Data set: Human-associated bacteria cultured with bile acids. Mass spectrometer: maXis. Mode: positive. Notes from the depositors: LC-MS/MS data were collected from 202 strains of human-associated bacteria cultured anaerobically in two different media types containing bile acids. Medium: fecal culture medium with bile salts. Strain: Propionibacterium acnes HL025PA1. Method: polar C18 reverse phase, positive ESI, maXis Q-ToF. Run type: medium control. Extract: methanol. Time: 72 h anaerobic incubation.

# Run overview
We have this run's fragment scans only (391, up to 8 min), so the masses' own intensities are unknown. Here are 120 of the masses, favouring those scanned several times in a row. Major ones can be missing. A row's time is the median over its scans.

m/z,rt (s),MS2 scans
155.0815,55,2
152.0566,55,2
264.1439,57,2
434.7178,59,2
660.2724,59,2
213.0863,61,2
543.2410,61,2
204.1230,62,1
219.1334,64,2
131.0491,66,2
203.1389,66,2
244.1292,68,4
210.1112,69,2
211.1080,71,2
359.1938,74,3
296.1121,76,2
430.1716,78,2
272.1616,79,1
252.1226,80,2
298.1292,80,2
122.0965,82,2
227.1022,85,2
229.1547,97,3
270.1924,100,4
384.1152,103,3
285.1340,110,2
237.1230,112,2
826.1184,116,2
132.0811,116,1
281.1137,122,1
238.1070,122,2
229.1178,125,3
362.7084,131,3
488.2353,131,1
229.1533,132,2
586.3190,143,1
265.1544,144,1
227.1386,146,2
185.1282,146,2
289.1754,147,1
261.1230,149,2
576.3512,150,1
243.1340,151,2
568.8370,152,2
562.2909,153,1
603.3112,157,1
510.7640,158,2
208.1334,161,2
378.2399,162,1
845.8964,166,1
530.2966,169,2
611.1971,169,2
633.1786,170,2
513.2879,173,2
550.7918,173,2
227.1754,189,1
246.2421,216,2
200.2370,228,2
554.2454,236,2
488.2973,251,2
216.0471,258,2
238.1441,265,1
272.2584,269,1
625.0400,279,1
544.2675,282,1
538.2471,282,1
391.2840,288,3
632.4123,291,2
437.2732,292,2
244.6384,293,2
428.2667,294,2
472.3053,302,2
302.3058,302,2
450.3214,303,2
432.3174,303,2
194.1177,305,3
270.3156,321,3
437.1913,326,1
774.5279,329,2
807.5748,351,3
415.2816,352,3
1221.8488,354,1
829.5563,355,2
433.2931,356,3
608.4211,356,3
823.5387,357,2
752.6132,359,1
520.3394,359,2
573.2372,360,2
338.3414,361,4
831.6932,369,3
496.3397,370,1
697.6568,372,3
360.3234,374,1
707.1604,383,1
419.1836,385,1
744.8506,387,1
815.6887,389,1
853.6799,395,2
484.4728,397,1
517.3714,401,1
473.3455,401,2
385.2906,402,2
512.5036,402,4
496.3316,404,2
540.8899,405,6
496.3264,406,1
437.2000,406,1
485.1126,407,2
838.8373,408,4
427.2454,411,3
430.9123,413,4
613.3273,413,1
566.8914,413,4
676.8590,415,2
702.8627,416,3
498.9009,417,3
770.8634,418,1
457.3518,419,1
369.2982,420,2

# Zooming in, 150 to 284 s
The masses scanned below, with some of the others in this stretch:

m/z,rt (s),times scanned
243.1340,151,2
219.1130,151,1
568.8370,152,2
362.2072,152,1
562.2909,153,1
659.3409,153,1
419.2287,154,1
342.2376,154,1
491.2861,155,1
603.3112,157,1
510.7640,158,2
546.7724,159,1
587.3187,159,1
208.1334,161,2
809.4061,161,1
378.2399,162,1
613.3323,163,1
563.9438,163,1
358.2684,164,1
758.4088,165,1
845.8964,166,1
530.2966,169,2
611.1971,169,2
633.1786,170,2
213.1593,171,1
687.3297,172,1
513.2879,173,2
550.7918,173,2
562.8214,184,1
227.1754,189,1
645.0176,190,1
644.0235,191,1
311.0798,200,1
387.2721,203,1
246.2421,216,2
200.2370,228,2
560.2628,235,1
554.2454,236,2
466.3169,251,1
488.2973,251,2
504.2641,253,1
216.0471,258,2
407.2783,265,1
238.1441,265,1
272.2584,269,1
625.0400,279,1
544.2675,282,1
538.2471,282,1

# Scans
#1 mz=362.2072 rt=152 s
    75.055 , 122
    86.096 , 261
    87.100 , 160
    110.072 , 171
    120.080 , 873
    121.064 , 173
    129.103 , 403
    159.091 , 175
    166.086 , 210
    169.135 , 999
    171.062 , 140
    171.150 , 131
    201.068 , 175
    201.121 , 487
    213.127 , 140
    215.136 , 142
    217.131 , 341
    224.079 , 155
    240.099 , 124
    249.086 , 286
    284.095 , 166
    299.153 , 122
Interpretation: C19H28N3O4+; most likely C19H27N3O4 as [M+H]+. No structure assigned.
Assigned peaks:
- 75.055 C2H7N2O+
- 86.096 C5H12N+
- 120.080 C8H10N+
- 121.064 C6H7N3+•
- 129.103 C6H13N2O+
- 159.091 C10H11N2+
- 166.086 C9H12NO2+
- 171.150 C9H19N2O+
- 213.127 C15H17O+
- 224.079 C10H12N2O4+•
- 240.099 C10H14N3O4+
- 249.086 C12H13N2O4+
- 299.153 C18H21NO3+•
Ranked candidates:
- Leu-Thr-Phe, CC(C)CC(N)C(=O)NC(C(=O)NC(Cc1ccccc1)C(=O)O)C(C)O as [M+H-H2O]+ (0.08)
- Phe-Pro-Val, CC(C)C(NC(=O)C1CCCN1C(=O)C(N)Cc1ccccc1)C(=O)O as [M+H]+ (0.03)
- not listed (0.89)

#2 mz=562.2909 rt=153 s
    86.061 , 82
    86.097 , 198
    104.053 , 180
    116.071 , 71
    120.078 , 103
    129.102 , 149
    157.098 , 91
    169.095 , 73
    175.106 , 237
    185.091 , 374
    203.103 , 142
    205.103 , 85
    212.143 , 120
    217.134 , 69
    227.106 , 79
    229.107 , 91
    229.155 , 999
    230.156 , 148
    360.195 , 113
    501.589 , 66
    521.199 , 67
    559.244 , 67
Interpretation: C24H44N5O8S+; most likely C24H43N5O8S as [M+H]+. No structure assigned. A better scan would help confirm this.
Assigned peaks:
- 86.061 C4H8NO+
- 86.097 C5H12N+
- 104.053 C4H10NS+
- 116.071 C5H10NO2+
- 129.102 C6H13N2O+
- 157.098 C7H13N2O2+
- 185.091 C8H13N2O3+
- 203.103 C8H15N2O4+
- 212.143 C15H18N+
- 217.134 C13H17N2O+
- 229.107 C11H17O5+
- 229.155 C11H21N2O3+
- 360.195 C16H30N3O4S+

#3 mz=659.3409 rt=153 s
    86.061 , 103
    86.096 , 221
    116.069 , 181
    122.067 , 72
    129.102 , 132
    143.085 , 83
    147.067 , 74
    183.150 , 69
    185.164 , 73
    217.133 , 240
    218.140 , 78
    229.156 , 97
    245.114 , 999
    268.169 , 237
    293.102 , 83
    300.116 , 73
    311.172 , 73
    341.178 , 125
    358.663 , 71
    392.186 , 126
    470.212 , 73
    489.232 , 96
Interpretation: C32H47N6O9+; most likely C32H46N6O9 as [M+H]+. No structure assigned. A better scan would help confirm this.
Assigned peaks:
- 86.061 C4H8NO+
- 86.096 C5H12N+
- 129.102 C6H13N2O+
- 143.085 C11H11+
- 147.067 C7H7N4+
- 183.150 C10H19N2O+
- 217.133 C13H17N2O+
- 218.140 C11H16N5+
- 268.169 C18H22NO+
- 311.172 C14H23N4O4+
- 341.178 C10H25N6O7+
- 392.186 C24H26NO4+
- 470.212 C21H32N3O9+
Ranked candidates for C32H46N6O9 [M+H]+:
- CC(N)C(=O)N1CCCC1C(=O)NC(Cc1ccccc1)C(=O)N1CCCC1C(=O)NC(CCC(=O)O)C(=O)NC(C(=O)O)C(C)C (in silico) (0.17)
- not listed (0.83)

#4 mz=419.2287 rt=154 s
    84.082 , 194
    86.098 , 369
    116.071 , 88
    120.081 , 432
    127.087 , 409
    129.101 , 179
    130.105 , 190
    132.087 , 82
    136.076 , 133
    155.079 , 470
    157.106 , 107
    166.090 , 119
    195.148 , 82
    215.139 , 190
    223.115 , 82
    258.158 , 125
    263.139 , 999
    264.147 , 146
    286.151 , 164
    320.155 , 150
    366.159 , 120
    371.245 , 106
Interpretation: Tentative composition C21H31N4O5+.
Assigned peaks:
- 116.071 C5H10NO2+
- 120.081 C8H10N+
- 127.087 C6H11N2O+
- 136.076 C8H10NO+
- 195.148 C11H19N2O+
- 215.139 C10H19N2O3+
- 263.139 C14H19N2O3+
- 264.147 C14H20N2O3+•
- 286.151 C13H22N2O5+•
Ranked candidates for C21H30N4O5 [M+H]+:
- CCC(C)C(NC(N)=O)C(=O)NC(Cc1ccccc1)C(=O)N1CCCC1C(=O)O (in silico) (0.10)
- not listed (0.90)

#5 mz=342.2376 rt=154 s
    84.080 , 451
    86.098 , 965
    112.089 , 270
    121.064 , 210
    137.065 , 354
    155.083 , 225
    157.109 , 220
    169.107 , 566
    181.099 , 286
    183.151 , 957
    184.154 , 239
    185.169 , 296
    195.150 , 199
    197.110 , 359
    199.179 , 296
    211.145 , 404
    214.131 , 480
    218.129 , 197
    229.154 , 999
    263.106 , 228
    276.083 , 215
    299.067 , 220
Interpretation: The ion is C17H32N3O4+. A better scan would help confirm this.

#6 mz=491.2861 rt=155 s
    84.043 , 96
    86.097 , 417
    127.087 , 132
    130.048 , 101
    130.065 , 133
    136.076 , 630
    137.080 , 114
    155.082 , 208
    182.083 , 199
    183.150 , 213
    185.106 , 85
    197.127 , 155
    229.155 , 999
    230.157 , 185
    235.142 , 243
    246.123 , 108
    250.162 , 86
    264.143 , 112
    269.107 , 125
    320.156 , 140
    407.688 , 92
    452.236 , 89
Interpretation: Tentative composition C25H39N4O6+.
Assigned peaks:
- 86.097 C5H12N+
- 127.087 C6H11N2O+
- 130.065 C9H8N+
- 136.076 C8H10NO+
- 155.082 C7H11N2O2+
- 183.150 C10H19N2O+
- 185.106 C12H13N2+
- 229.155 C11H21N2O3+
- 246.123 C13H16N3O2+
- 264.143 C11H22NO6+
- 269.107 C19H13N2+
Ranked candidates for C25H38N4O6 [M+H]+:
- tyrosyl-l-valyl-l-prolyl-l-leucine, CC(C)CC(NC(=O)C1CCCN1C(=O)C(NC(=O)C(N)Cc1ccc(O)cc1)C(C)C)C(=O)O (0.34)
- not listed (0.66)

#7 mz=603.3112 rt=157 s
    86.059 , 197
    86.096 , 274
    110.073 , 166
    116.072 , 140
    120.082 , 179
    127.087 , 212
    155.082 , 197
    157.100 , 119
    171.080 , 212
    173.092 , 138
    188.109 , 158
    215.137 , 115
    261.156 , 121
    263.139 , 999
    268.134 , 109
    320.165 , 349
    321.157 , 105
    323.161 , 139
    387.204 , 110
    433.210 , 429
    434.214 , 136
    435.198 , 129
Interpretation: C29H43N6O8+; most likely C29H42N6O8 as [M+H]+. No structure assigned. Class: Carboxylic acids and derivatives. A better scan would help confirm this.
Assigned peaks:
- 86.096 C5H12N+
- 120.082 C8H10N+
- 127.087 C6H11N2O+
- 155.082 C7H11N2O2+
- 171.080 C12H11O+
- 173.092 C7H13N2O3+
- 261.156 C10H21N4O4+
- 263.139 C14H19N2O3+
- 268.134 C17H18NO2+
- 320.165 C21H22NO2+
- 387.204 C20H27N4O4+
- 435.198 C19H27N6O6+

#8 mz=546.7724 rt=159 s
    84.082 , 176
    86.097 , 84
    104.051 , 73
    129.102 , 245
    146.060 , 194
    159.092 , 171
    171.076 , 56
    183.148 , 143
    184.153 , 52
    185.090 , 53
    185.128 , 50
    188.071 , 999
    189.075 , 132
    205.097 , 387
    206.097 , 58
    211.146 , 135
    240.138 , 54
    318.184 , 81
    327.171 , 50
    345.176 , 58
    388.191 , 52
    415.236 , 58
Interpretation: By mass alone: 171.076 C7H11N2O3+, 159.092 C10H11N2+, 129.102 C6H13N2O+, 86.097 C5H12N+, 84.082 C5H10N+. Often a marker: 159.092 (tryptophan immonium), 84.082 (lysine or pipecolate immonium); isomers are possible. No formula scored well. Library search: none.

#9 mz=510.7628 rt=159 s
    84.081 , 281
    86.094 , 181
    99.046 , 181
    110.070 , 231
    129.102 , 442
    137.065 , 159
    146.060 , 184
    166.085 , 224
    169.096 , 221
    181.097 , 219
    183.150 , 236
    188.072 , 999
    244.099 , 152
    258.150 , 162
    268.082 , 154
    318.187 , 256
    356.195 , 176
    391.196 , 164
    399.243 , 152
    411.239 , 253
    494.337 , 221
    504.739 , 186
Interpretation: By mass alone: 84.081 C5H10N+. Often a marker: 84.081 (lysine or pipecolate immonium); isomers are possible. No formula scored well. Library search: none.

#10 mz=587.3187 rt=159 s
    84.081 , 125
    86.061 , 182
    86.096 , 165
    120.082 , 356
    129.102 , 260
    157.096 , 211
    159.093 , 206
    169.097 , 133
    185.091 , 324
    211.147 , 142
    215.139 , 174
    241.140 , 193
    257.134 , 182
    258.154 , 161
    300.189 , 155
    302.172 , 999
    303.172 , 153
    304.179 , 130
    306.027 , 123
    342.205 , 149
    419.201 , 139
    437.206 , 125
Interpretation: C29H43N6O7+; most likely C29H42N6O7 as [M+H]+. No structure assigned. A better scan would help confirm this.
Assigned peaks:
- 84.081 C5H10N+
- 86.061 C4H8NO+
- 86.096 C5H12N+
- 120.082 C8H10N+
- 129.102 C6H13N2O+
- 159.093 C10H11N2+
- 169.097 C8H13N2O2+
- 185.091 C8H13N2O3+
- 211.147 C16H19+
- 215.139 C10H19N2O3+
- 300.189 C9H26N5O6+
- 302.172 C13H24N3O5+
- 419.201 C19H27N6O5+
- 437.206 C25H29N2O5+

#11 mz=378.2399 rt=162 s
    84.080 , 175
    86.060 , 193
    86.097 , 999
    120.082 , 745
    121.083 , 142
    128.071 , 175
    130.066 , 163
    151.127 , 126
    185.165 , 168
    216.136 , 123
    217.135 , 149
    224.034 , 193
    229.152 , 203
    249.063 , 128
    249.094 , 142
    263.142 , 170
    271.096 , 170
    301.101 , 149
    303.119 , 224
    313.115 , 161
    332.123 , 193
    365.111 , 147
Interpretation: Tentative composition C20H32N3O4+.
Assigned peaks:
- 84.080 C5H10N+
- 86.060 C4H8NO+
- 86.097 C5H12N+
- 120.082 C8H10N+
- 128.071 C6H10NO2+
- 130.066 C9H8N+
- 185.165 C10H21N2O+
- 217.135 C13H17N2O+
- 263.142 C19H19O+
Ranked candidates for C20H31N3O4 [M+H]+:
- Leu-Phe-Val, CC(C)CC(N)C(=O)NC(Cc1ccccc1)C(=O)NC(C(=O)O)C(C)C (0.04)
- Ile-Val-Phe, CCC(C)C(N)C(=O)NC(C(=O)NC(Cc1ccccc1)C(=O)O)C(C)C (0.04)
- Ile-Phe-Val, CCC(C)C(N)C(=O)NC(Cc1ccccc1)C(=O)NC(C(=O)O)C(C)C (0.04)
- Val-Phe-Ile, CCC(C)C(NC(=O)C(Cc1ccccc1)NC(=O)C(N)C(C)C)C(=O)O (0.03)
- not listed (0.85)

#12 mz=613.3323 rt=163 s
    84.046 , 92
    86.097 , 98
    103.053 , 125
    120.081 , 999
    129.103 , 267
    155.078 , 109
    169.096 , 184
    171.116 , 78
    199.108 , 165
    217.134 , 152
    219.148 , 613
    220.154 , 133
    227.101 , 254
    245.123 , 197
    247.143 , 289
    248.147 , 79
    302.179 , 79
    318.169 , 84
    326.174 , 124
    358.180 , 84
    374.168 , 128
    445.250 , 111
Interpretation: By mass alone: 171.116 C13H15+, 129.103 C6H13N2O+, 120.081 C8H10N+, 103.053 C8H7+, 86.097 C5H12N+. Often a marker: 120.081 (phenylalanine immonium); isomers are possible. No formula scored well. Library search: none.

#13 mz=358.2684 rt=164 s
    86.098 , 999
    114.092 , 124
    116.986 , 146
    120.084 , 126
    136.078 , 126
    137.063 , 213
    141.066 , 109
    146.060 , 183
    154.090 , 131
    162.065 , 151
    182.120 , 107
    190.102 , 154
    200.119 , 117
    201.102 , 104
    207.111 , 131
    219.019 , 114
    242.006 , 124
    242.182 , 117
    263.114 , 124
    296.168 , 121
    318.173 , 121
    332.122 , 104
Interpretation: The ion is C18H36N3O4+. A better scan would help confirm this. Much of the strong signal is not assigned to this ion.

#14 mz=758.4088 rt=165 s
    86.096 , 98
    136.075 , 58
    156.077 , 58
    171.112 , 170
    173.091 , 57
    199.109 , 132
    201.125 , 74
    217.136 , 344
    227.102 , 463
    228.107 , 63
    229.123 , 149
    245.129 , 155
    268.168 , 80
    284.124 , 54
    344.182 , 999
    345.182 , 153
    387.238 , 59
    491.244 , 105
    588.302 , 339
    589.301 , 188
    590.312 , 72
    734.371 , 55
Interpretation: C37H56N7O10+; most likely C37H55N7O10 as [M+H]+. No structure assigned. Class: Carboxylic acids and derivatives.
Assigned peaks:
- 86.096 C5H12N+
- 156.077 C6H10N3O2+
- 171.112 C8H15N2O2+
- 199.109 C9H15N2O3+
- 227.102 C10H15N2O4+
- 229.123 C15H17O2+
- 245.129 C14H17N2O2+
- 588.302 C29H42N5O8+
Ranked candidates for C37H55N7O10 [M+H]+:
- CC(NC(=O)C(N)C(C)C)C(=O)N1CCCC1C(=O)NC(Cc1ccccc1)C(=O)N1CCCC1C(=O)NC(CCC(=O)O)C(=O)NC(C(=O)O)C(C)C (in silico) (0.22)
- not listed (0.78)

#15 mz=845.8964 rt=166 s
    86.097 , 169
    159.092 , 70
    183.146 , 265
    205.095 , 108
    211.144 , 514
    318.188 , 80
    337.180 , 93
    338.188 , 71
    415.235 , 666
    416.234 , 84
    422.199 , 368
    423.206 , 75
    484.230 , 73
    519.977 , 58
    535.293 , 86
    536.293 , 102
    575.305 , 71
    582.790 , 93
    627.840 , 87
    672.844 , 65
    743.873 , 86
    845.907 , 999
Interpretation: By mass alone: 159.092 C10H11N2+, 86.097 C5H12N+. Often a marker: 86.097 (leucine or isoleucine immonium); isomers are possible. No formula scored well. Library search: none.

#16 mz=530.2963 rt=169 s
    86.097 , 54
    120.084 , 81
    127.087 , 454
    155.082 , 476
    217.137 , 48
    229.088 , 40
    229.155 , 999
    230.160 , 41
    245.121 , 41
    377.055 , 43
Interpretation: Tentatively CCC(C)C(NC(=O)C1CCCN1C(=O)C(Cc1ccccc1)NC(=O)C1CCCN1C(=O)CN)C(=O)O or a related isomer (C27H39N5O6, [M+H]+).
Assigned peaks:
- 86.097 C5H12N+
- 127.087 C6H11N2O+
- 155.082 C7H11N2O2+
- 229.155 C11H21N2O3+
Ranked candidates for C27H39N5O6 [M+H]+:
- CCC(C)C(NC(=O)C1CCCN1C(=O)C(Cc1ccccc1)NC(=O)C1CCCN1C(=O)CN)C(=O)O (0.35)
- CC(C)CC(NC(=O)C1CCCN1C(=O)C(Cc1ccccc1)NC(=O)C1CCCN1C(=O)CN)C(=O)O (0.18)
- not listed (0.47)

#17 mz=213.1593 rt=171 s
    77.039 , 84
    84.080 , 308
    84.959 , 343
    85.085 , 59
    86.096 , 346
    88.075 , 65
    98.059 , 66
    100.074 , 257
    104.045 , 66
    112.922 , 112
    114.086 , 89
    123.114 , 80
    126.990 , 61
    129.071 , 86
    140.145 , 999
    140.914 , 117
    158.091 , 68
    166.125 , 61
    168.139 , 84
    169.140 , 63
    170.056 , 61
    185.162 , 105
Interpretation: C11H21N2O2+; most likely C11H20N2O2 as [M+H]+. No structure assigned.

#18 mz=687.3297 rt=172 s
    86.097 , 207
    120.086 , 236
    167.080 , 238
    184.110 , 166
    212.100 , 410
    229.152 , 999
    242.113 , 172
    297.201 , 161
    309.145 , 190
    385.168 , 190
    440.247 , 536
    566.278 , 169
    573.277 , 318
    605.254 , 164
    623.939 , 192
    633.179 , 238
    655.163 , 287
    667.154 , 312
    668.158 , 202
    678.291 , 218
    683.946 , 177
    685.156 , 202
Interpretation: By mass alone: 86.097 C5H12N+. Often a marker: 86.097 (leucine or isoleucine immonium); isomers are possible. No formula scored well. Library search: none.

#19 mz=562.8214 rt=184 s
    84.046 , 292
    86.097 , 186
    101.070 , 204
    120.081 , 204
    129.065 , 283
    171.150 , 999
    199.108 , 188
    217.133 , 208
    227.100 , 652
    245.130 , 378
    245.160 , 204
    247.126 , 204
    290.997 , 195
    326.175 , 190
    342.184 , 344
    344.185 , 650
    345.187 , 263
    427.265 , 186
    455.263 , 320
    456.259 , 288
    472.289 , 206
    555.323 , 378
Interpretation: By mass alone: 171.150 C9H19N2O+, 129.065 C5H9N2O2+, 120.081 C8H10N+, 101.070 C4H9N2O+, 86.097 C5H12N+. Often a marker: 120.081 (phenylalanine immonium), 86.097 (leucine or isoleucine immonium); isomers are possible. No formula scored well. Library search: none.

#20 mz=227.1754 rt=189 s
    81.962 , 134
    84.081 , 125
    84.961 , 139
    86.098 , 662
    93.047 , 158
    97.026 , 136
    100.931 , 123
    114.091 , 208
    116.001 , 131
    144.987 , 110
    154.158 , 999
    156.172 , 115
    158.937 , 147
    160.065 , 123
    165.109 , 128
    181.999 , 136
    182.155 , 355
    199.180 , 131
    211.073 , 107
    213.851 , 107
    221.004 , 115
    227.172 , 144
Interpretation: The ion is C12H23N2O2+.

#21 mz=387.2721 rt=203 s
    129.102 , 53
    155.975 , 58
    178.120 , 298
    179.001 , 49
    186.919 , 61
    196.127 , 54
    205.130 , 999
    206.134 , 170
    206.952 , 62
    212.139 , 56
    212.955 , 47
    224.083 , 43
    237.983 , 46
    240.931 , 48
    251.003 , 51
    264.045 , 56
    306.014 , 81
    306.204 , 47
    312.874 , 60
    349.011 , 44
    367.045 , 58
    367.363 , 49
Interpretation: The ion is C20H36N4NaO2+. A better scan would help confirm this.
Assigned peaks:
- 129.102 C6H13N2O+
- 178.120 C9H17NNaO+
- 205.130 C10H18N2NaO+
- 212.139 C10H18N3O2+

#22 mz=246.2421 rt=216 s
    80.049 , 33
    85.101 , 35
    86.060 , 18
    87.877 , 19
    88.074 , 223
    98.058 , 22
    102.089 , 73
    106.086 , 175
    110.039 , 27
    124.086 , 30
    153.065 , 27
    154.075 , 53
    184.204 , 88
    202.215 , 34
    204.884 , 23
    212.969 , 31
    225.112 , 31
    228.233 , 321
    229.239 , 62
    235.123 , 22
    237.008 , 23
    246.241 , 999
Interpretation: The ion is C14H32NO2+. A better scan would help confirm this.

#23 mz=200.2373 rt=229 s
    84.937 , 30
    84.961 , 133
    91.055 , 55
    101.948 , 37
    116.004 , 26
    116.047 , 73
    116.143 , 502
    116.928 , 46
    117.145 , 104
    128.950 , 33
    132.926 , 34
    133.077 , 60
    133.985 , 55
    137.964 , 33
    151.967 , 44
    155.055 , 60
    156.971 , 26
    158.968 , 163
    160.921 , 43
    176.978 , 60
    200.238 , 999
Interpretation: Tentative composition C13H30N+.

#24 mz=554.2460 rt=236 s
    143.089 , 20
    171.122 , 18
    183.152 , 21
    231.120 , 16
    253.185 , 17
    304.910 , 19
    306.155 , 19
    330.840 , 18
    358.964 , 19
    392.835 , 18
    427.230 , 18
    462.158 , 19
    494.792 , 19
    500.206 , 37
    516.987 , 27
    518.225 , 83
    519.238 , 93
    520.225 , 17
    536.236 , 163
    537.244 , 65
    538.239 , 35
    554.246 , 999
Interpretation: Mass differences fit H2O to 536.236, 2 H2O to 518.225. No formula scored well. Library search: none.

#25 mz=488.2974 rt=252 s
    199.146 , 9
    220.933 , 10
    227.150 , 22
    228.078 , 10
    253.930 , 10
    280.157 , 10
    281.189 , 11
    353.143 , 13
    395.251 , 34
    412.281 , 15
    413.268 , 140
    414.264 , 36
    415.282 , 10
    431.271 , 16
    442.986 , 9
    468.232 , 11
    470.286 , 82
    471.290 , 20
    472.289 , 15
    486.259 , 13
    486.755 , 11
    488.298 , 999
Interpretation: Tentatively glycocholic acid, CC(CCC(=O)NCC(=O)O)C1CCC2C3C(O)CC4CC(O)CCC4(C)C3CC(O)C12C or a related isomer (C26H43NO6, [M+Na]+). Class: Steroids and steroid derivatives.
Assigned peaks:
- 281.189 C18H26NaO+
- 412.281 C24H39NNaO3+ (loss of C2H4O3)
- 414.264 C25H36NO4+
- 470.286 C26H41NNaO5+ (loss of H2O)
- 488.298 precursor

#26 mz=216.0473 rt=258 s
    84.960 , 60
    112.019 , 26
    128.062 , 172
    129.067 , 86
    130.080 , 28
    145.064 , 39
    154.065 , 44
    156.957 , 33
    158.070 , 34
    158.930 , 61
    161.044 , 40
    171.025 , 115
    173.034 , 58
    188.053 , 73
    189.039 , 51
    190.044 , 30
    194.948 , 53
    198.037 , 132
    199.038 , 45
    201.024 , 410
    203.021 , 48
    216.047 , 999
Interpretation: C12H10NOS+; most likely C12H9NOS as [M+H]+. No structure assigned. A better scan would help confirm this.
Assigned peaks:
- 128.062 C10H8+•
- 145.064 C10H9O+ (loss of C2HNS)
- 154.065 C11H8N+ (loss of CH2OS)
- 188.053 C11H10NS+ (loss of CO)
- 198.037 C12H8NS+ (loss of H2O)
- 201.024 C11H7NOS+•
- 216.047 precursor

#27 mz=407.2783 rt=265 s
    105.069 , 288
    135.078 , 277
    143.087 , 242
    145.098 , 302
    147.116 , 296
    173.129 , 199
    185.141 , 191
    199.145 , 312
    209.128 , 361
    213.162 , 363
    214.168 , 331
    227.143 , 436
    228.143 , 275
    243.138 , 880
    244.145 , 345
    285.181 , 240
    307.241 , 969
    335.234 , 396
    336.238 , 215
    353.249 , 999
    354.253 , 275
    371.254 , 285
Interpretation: The ion is C24H39O5+. A better scan would help confirm this. Much of the strong signal is not assigned to this ion.

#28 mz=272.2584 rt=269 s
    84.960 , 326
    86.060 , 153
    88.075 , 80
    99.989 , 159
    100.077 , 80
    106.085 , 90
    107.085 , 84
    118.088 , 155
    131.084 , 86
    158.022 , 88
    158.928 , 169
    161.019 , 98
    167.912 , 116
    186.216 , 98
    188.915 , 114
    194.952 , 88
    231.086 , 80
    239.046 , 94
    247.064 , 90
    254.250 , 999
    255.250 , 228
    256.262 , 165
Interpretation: The ion is C16H34NO2+.

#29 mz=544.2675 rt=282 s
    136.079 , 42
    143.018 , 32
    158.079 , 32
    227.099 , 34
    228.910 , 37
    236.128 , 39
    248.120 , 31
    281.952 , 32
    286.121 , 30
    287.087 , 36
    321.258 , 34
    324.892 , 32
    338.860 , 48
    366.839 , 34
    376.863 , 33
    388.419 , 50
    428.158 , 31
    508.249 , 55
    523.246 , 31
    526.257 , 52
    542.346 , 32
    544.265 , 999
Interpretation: Tentative composition C31H39NNaO6+. A better scan would help confirm this.

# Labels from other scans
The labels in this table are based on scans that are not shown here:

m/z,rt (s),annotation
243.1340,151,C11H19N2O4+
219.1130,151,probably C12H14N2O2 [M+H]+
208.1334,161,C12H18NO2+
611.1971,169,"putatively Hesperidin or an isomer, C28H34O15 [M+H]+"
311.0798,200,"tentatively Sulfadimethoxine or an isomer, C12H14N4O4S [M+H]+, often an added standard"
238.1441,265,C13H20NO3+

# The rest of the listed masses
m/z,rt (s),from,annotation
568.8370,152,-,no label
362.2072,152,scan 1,probably C19H27N3O4 [M+H]+
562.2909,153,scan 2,probably C24H43N5O8S [M+H]+
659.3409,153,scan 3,probably C32H46N6O9 [M+H]+
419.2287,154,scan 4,tentatively C21H31N4O5+
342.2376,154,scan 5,probably C17H32N3O4+
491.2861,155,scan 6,tentatively C25H39N4O6+
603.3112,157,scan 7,probably C29H42N6O8 [M+H]+
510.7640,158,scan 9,no label
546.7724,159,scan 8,no label
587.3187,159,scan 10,probably C29H42N6O7 [M+H]+
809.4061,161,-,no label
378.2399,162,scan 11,tentatively C20H32N3O4+
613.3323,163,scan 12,no label
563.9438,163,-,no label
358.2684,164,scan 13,probably C18H36N3O4+ (the spectrum may be mixed)
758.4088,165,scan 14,probably C37H55N7O10 [M+H]+
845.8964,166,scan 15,no label
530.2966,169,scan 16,"tentatively CCC(C)C(NC(=O)C1CCCN1C(=O)C(Cc1ccccc1)NC(=O)C1CCCN1C(=O)CN)C(=O)O or an isomer, C27H39N5O6 [M+H]+"
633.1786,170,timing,probably [M+Na]+ of the molecule that gives 611.1971 (putatively Hesperidin or an isomer)
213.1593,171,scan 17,probably C11H20N2O2 [M+H]+
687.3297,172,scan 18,no label
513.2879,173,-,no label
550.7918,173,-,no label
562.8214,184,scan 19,no label
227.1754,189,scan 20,probably C12H23N2O2+
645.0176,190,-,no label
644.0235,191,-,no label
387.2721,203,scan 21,probably C20H36N4NaO2+
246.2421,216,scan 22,probably C14H32NO2+
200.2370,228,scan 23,tentatively C13H30N+
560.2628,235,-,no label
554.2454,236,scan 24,no label
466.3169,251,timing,probably [M+H]+ of the molecule that gives 488.2973 (tentatively glycocholic acid or an isomer)
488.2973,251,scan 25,"tentatively glycocholic acid or an isomer, C26H43NO6 [M+Na]+"
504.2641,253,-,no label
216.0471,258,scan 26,probably C12H9NOS [M+H]+
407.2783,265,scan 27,probably C24H39O5+ (the spectrum may be mixed)
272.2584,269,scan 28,probably C16H34NO2+
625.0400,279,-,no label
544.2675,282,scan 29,tentatively C31H39NNaO6+
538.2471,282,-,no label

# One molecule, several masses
- At 169 s, 2 masses probably come from one molecule, putatively Hesperidin or an isomer (C28H34O15): 611.1971 [M+H]+ and 633.1786 [M+Na]+.
- At 251 s, 2 masses probably come from one molecule, tentatively glycocholic acid or an isomer (C26H43NO6): 488.2973 [M+Na]+ and 466.3169 [M+H]+.